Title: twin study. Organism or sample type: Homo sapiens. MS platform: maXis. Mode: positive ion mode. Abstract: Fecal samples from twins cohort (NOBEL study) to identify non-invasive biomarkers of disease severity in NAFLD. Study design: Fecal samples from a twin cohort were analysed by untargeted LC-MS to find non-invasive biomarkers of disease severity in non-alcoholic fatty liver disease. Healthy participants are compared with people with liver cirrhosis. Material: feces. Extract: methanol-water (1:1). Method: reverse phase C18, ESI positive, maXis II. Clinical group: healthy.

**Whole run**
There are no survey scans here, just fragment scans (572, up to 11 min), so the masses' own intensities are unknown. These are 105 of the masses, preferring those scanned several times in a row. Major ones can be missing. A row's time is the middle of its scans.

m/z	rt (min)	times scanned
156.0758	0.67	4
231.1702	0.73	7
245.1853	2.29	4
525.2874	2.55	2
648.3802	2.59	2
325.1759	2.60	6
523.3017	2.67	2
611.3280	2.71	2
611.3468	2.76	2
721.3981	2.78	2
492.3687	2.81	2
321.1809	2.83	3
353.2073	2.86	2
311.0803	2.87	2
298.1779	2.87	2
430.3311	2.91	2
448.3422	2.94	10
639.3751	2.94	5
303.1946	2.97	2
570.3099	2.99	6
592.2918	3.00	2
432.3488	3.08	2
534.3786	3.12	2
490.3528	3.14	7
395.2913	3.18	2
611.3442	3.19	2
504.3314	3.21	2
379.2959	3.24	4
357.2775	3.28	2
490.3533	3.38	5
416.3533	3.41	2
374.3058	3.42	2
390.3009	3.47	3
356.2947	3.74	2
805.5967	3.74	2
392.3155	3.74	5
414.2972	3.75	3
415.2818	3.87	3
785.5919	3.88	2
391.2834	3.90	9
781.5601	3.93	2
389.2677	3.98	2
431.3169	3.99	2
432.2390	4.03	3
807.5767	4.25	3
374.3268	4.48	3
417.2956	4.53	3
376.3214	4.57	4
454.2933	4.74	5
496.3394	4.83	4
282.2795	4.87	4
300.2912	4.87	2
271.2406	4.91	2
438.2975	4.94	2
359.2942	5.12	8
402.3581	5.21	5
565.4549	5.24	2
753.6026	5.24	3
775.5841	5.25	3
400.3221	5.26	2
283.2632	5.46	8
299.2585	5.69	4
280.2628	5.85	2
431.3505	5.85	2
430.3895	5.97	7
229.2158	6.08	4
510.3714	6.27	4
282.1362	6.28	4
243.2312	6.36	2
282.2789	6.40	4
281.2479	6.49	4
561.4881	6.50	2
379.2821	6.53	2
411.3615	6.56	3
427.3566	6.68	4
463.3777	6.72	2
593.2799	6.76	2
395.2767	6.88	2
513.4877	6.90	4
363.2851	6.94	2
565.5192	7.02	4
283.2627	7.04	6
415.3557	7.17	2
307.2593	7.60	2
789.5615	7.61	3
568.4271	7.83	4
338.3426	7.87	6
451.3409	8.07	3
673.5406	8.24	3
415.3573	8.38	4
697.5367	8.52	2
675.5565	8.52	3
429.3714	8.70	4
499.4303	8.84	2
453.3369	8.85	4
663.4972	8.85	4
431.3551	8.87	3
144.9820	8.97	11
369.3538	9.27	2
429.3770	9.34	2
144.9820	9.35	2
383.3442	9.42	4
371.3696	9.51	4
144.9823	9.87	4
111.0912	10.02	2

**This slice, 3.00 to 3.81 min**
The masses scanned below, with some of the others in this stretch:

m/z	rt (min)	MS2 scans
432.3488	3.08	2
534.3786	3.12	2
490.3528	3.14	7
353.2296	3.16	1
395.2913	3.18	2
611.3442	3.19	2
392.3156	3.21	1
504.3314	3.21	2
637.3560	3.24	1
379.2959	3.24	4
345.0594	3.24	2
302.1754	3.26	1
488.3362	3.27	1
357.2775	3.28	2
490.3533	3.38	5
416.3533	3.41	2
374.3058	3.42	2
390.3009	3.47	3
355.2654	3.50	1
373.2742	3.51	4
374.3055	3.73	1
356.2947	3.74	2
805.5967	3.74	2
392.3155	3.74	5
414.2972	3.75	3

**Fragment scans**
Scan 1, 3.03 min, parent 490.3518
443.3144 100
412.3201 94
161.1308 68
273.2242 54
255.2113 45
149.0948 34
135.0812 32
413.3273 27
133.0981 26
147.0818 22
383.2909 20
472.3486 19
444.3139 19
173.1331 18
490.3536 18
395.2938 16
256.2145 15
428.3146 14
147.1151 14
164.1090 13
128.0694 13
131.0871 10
C29H48NO5+; most likely C29H47NO5 as [M+H]+. No structure assigned. Likely class: Steroids and steroid derivatives. This scan alone may not settle the call.
Assigned peaks:
m/z 128.0694 C6H10NO2+
m/z 147.1151 C11H15+
m/z 149.0948 C10H13O+
m/z 161.1308 C12H17+
m/z 383.2909 C26H39O2+ (C3H9NO3 lost)
m/z 395.2938 C27H39O2+
m/z 412.3201 C27H42NO2+ (C2H6O3 lost)
m/z 413.3273 C27H43NO2+•
m/z 428.3146 C27H42NO3+ (C2H6O2 lost)
m/z 443.3144 C28H43O4+ (CH5NO lost)
m/z 490.3536 precursor

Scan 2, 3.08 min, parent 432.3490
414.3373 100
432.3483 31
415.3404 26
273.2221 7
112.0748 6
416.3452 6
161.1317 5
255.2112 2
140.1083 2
The ion is C27H46NO3+. This scan alone may not settle the call.

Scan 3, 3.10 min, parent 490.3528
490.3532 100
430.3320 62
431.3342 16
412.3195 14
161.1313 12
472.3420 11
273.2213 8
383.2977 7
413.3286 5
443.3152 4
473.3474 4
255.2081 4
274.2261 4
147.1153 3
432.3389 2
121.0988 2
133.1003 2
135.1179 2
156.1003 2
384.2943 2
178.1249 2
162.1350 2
C29H48NO5+; most likely C29H47NO5 as [M+H]+. No structure assigned. Likely class: Steroids and steroid derivatives.
Assigned peaks:
m/z 147.1153 C11H15+
m/z 161.1313 C12H17+
m/z 255.2081 C19H27+
m/z 273.2213 C19H29O+
m/z 412.3195 C27H42NO2+ (C2H6O3 lost)
m/z 430.3320 C27H44NO3+ (C2H4O2 lost)
m/z 443.3152 C28H43O4+ (CH5NO lost)
m/z 472.3420 C29H46NO4+ (H2O lost)
m/z 490.3532 precursor
Possible structures for C29H47NO5 [M+H]+ (probability):
CC(=O)OC1CC(CO)CNC12OC1CC3C4CCC5CC(O)CCC5(C)C4CCC3(C)C1C2C (in silico): 15%
CC(=O)OC1CCC2(C)C(CCC3C2CCC2(C)C3CC3OC4(NCC(CO)CC4O)C(C)C32)C1 (in silico): 3%
other: 82%

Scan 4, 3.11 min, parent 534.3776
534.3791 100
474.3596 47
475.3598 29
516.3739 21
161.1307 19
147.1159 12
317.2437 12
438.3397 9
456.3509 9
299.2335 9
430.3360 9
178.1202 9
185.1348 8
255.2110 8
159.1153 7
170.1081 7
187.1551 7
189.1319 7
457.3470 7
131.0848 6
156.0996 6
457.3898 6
Best ion formula, uncertain: C31H52NO6+. This scan alone may not settle the call.

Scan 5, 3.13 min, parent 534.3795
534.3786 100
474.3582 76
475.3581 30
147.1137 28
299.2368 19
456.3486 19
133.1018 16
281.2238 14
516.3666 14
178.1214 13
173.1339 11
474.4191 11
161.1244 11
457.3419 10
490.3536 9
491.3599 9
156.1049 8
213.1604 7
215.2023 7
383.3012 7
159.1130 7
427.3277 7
Best ion formula, uncertain: C31H52NO6+. This scan alone may not settle the call.

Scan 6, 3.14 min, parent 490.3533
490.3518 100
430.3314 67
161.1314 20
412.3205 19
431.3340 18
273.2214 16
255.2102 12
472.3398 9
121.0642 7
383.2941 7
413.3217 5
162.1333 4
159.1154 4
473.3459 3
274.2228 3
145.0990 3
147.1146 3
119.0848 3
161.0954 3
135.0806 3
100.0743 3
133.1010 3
C29H48NO5+; most likely C29H47NO5 as [M+H]+. No structure assigned. Likely class: Steroids and steroid derivatives.
Assigned peaks:
m/z 100.0743 C5H10NO+
m/z 119.0848 C9H11+
m/z 121.0642 C8H9O+
m/z 133.1010 C10H13+
m/z 135.0806 C9H11O+
m/z 159.1154 C12H15+
m/z 161.0954 C11H13O+
m/z 161.1314 C12H17+
m/z 255.2102 C19H27+
m/z 273.2214 C19H29O+
m/z 383.2941 C26H39O2+ (C3H9NO3 lost)
m/z 412.3205 C27H42NO2+ (C2H6O3 lost)
m/z 430.3314 C27H44NO3+ (C2H4O2 lost)
m/z 472.3398 C29H46NO4+ (H2O lost)
m/z 490.3518 precursor
Possible structures for C29H47NO5 [M+H]+ (probability):
CC(=O)OC1CC(CO)CNC12OC1CC3C4CCC5CC(O)CCC5(C)C4CCC3(C)C1C2C (in silico): 15%
CC(=O)OC1CCC2(C)C(CCC3C2CCC2(C)C3CC3OC4(NCC(CO)CC4O)C(C)C32)C1 (in silico): 3%
other: 82%

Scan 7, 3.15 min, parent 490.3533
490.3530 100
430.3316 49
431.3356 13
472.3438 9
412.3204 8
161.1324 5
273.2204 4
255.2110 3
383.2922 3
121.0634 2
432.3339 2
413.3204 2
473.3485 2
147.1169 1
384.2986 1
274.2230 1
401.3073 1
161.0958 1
C29H48NO5+; most likely C29H47NO5 as [M+H]+. No structure assigned. Likely class: Steroids and steroid derivatives.
Assigned peaks:
m/z 161.1324 C12H17+
m/z 273.2204 C19H29O+
m/z 383.2922 C26H39O2+ (C3H9NO3 lost)
m/z 412.3204 C27H42NO2+ (C2H6O3 lost)
m/z 430.3316 C27H44NO3+ (C2H4O2 lost)
m/z 490.3530 precursor
Possible structures for C29H47NO5 [M+H]+ (probability):
CC(=O)OC1CC(CO)CNC12OC1CC3C4CCC5CC(O)CCC5(C)C4CCC3(C)C1C2C (in silico): 15%
CC(=O)OC1CCC2(C)C(CCC3C2CCC2(C)C3CC3OC4(NCC(CO)CC4O)C(C)C32)C1 (in silico): 3%
other: 82%

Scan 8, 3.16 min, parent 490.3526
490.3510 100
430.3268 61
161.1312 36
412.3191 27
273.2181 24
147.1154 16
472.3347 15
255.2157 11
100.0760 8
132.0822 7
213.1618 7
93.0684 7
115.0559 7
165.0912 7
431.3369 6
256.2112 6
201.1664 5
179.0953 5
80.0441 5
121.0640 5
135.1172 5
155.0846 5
C29H48NO5+; most likely C29H47NO5 as [M+H]+. No structure assigned. Likely class: Steroids and steroid derivatives.
Assigned peaks:
m/z 93.0684 C7H9+
m/z 100.0760 C5H10NO+
m/z 121.0640 C8H9O+
m/z 147.1154 C11H15+
m/z 155.0846 C12H11+
m/z 161.1312 C12H17+
m/z 213.1618 C16H21+
m/z 273.2181 C19H29O+
m/z 412.3191 C27H42NO2+ (C2H6O3 lost)
m/z 430.3268 C27H44NO3+ (C2H4O2 lost)
m/z 431.3369 C27H45NO3+•
m/z 490.3510 precursor
Possible structures for C29H47NO5 [M+H]+ (probability):
CC(=O)OC1CCC2(C)C(CCC3C2CCC2(C)C3CC3OC4(NCC(CO)CC4O)C(C)C32)C1 (in silico): 10%
CC(=O)OC1CC(CO)CNC12OC1CC3C4CCC5CC(O)CCC5(C)C4CCC3(C)C1C2C (in silico): 8%
other: 82%

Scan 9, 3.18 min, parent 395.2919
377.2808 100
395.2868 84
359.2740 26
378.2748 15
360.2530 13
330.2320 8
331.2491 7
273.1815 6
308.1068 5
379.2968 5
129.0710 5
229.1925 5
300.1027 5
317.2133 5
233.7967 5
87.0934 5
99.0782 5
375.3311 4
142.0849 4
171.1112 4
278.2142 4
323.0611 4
Best ion formula, uncertain: C22H39N2O4+. This scan alone may not settle the call.

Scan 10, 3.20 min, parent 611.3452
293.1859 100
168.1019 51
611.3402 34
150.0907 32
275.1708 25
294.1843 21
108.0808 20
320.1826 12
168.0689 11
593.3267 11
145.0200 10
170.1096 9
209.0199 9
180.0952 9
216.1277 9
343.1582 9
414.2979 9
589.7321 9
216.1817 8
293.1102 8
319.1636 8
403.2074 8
C33H47N4O7+; most likely C33H46N4O7 as [M+H]+. No structure assigned. This scan alone may not settle the call.
Assigned peaks:
m/z 108.0808 C7H10N+
m/z 150.0907 C9H12NO+
m/z 168.1019 C9H14NO2+
m/z 275.1708 C11H23N4O4+
m/z 293.1102 C14H17N2O5+
m/z 293.1859 C16H25N2O3+
m/z 294.1843 C20H24NO+
m/z 319.1636 C17H23N2O4+
m/z 320.1826 C18H26NO4+
m/z 343.1582 C14H23N4O6+
m/z 414.2979 C26H40NO3+ (C7H7N3O4 lost)
m/z 593.3267 C33H45N4O6+ (H2O lost)
m/z 611.3402 precursor

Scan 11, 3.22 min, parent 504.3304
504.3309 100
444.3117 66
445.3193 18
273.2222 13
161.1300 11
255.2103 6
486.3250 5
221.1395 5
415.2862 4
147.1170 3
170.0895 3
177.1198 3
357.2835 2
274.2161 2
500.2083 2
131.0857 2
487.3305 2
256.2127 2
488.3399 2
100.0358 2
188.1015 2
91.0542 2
Best ion formula, uncertain: C29H46NO6+. This scan alone may not settle the call.

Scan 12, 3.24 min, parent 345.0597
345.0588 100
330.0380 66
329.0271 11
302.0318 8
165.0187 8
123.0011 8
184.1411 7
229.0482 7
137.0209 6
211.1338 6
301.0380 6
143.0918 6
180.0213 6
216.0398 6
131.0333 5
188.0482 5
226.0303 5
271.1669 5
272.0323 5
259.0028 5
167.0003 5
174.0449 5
The ion is C17H13O8+. This scan alone may not settle the call.

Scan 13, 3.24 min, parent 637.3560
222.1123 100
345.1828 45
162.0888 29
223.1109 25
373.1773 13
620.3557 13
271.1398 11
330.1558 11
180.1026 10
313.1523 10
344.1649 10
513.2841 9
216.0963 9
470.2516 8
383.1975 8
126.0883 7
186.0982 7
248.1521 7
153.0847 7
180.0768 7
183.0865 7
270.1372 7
Best ion formula, uncertain: C35H49N4O7+. This scan alone may not settle the call.
Assigned peaks:
m/z 216.0963 C8H14N3O4+
m/z 222.1123 C12H16NO3+
m/z 223.1109 C16H15O+
m/z 313.1523 C18H21N2O3+
m/z 330.1558 C18H22N2O4+•
m/z 345.1828 C24H25O2+
m/z 373.1773 C25H25O3+
m/z 383.1975 C27H27O2+
m/z 470.2516 C27H36NO6+ (C8H13N3O lost)
m/z 620.3557 C35H48N4O6+•

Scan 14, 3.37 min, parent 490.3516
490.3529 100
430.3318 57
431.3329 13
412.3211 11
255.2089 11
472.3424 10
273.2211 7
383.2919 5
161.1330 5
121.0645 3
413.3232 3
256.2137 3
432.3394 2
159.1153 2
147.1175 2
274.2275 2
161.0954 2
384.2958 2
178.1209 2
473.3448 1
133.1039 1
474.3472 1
C29H48NO5+; most likely C29H47NO5 as [M+H]+. No structure assigned. Likely class: Steroids and steroid derivatives.
Assigned peaks:
m/z 121.0645 C8H9O+
m/z 255.2089 C19H27+
m/z 273.2211 C19H29O+
m/z 383.2919 C26H39O2+ (C3H9NO3 lost)
m/z 412.3211 C27H42NO2+ (C2H6O3 lost)
m/z 430.3318 C27H44NO3+ (C2H4O2 lost)
m/z 472.3424 C29H46NO4+ (H2O lost)
m/z 490.3529 precursor
Possible structures for C29H47NO5 [M+H]+ (probability):
CC(=O)OC1CC(CO)CNC12OC1CC3C4CCC5CC(O)CCC5(C)C4CCC3(C)C1C2C (in silico): 15%
CC(=O)OC1CCC2(C)C(CCC3C2CCC2(C)C3CC3OC4(NCC(CO)CC4O)C(C)C32)C1 (in silico): 3%
other: 82%

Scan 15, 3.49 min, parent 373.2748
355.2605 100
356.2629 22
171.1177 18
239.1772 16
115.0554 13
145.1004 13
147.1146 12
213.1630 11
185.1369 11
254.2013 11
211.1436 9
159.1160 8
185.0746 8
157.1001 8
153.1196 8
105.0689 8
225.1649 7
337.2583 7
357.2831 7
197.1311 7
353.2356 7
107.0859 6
The ion is C24H37O3+. Likely class: Steroids and steroid derivatives.
Assigned peaks:
m/z 105.0689 C8H9+
m/z 107.0859 C8H11+
m/z 145.1004 C11H13+
m/z 157.1001 C12H13+
m/z 159.1160 C12H15+
m/z 197.1311 C15H17+ (C9H20O3 lost)
m/z 213.1630 C16H21+ (C8H16O3 lost)
m/z 239.1772 C18H23+ (C6H14O3 lost)
m/z 254.2013 C19H26+•
m/z 355.2605 C24H35O2+ (H2O lost)

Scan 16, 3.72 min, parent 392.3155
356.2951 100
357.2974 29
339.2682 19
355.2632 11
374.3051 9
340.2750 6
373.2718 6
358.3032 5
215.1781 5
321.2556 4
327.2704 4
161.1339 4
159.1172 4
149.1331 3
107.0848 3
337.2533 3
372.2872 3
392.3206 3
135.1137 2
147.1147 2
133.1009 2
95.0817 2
[M+H]+ of C24H41NO3; a weak lead is CC(CCC(N)=O)C1CCC2C3CCC4CC(O)CCC4(C)C3CC(O)C12C or something close to it.
Assigned peaks:
m/z 215.1781 C16H23+ (C8H19NO3 lost)
m/z 321.2556 C24H33+
m/z 339.2682 C24H35O+ (2 H2O + NH3 lost)
m/z 356.2951 C24H38NO+ (2 H2O lost)
m/z 374.3051 C24H40NO2+ (H2O lost)
Possible structures for C24H41NO3 [M+H]+ (probability):
CC(CCC(N)=O)C1CCC2C3CCC4CC(O)CCC4(C)C3CC(O)C12C: 23%
CC(CCC(N)=O)C1CCC2C3C(O)CC4CC(O)CCC4(C)C3CCC12C: 8%
other: 69%

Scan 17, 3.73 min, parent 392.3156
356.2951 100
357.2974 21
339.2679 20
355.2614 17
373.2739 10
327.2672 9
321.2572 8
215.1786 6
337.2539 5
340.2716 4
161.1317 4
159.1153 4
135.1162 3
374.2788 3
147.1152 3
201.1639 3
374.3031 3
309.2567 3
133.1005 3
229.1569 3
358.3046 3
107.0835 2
The ion is C24H42NO3+.

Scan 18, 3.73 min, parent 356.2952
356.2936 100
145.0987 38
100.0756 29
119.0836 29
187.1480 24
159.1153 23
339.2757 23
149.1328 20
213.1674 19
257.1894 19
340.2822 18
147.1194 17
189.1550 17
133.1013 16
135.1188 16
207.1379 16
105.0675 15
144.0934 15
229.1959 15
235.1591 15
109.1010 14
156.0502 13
Best ion formula, uncertain: C24H38NO+. This scan alone may not settle the call. Much of the strong signal is not assigned to this ion.

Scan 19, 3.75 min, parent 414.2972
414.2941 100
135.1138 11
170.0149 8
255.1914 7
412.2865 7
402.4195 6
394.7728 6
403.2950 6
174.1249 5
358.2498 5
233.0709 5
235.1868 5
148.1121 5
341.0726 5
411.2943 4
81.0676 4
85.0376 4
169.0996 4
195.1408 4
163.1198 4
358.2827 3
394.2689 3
Appears at about the same time as scan 16, and the two masses fit one molecule, C24H41NO3, as [M+H]+ there and [M+Na]+ here. Going by this scan only: Low-mass fragments fit 169.0996 C13H13+, 148.1121 C10H14N+. Formula: undetermined. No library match.

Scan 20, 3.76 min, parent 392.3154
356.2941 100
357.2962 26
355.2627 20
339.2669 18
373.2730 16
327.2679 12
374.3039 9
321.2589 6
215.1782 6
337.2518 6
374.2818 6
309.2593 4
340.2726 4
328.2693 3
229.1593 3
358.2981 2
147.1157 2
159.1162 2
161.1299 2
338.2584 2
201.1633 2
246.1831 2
[M+H]+ of C24H41NO3; a weak lead is CC(CCC(N)=O)C1CCC2C3CCC4CC(O)CCC4(C)C3CC(O)C12C or something close to it. Likely class: Steroids and steroid derivatives.
Assigned peaks:
m/z 215.1782 C16H23+ (C8H19NO3 lost)
m/z 327.2679 C23H35O+
m/z 339.2669 C24H35O+ (2 H2O + NH3 lost)
m/z 356.2941 C24H38NO+ (2 H2O lost)
m/z 374.3039 C24H40NO2+ (H2O lost)
Possible structures for C24H41NO3 [M+H]+ (probability):
CC(CCC(N)=O)C1CCC2C3CCC4CC(O)CCC4(C)C3CC(O)C12C: 23%
CC(CCC(N)=O)C1CCC2C3C(O)CC4CC(O)CCC4(C)C3CCC12C: 8%
other: 69%

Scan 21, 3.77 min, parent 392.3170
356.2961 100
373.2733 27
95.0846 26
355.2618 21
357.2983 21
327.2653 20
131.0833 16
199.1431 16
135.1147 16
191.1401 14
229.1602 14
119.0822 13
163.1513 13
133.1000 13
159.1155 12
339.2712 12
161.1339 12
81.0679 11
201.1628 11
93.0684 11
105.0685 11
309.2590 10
Best ion formula, uncertain: C24H42NO3+. This scan alone may not settle the call.

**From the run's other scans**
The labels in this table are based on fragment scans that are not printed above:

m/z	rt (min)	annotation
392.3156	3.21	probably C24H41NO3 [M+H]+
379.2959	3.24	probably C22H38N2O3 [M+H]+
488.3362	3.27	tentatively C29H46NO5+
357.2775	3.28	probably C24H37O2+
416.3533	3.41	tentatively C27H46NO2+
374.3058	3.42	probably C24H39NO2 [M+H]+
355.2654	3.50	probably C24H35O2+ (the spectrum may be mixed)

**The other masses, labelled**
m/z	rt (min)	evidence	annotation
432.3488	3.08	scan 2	probably C27H46NO3+
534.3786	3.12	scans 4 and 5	tentatively C31H52NO6+
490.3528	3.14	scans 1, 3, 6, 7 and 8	probably C29H47NO5 [M+H]+
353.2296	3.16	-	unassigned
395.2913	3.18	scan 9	tentatively C22H39N2O4+
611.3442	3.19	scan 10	probably C33H46N4O7 [M+H]+
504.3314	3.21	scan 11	tentatively C29H46NO6+
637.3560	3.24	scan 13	tentatively C35H49N4O7+
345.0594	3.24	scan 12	probably C17H13O8+
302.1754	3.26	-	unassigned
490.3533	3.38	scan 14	probably C29H47NO5 [M+H]+
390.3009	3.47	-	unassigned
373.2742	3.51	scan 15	C24H37O3+
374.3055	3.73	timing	probably [M+H-H2O]+ of the molecule that gives 392.3155 (C24H41NO3)
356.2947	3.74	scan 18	tentatively C24H38NO+ (the spectrum may be mixed)
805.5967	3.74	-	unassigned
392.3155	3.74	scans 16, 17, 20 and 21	tentatively CC(CCC(N)=O)C1CCC2C3CCC4CC(O)CCC4(C)C3CC(O)C12C or an isomer, C24H41NO3 [M+H]+
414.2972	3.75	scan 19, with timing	probably [M+Na]+ of the molecule that gives 392.3155 (C24H41NO3)

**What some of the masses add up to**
- At 3.74 min, 3 masses probably come from one molecule, tentatively CC(CCC(N)=O)C1CCC2C3CCC4CC(O)CCC4(C)C3CC(O)C12C or an isomer (C24H41NO3): 392.3155 [M+H]+, 414.2972 [M+Na]+ and 374.3055 [M+H-H2O]+.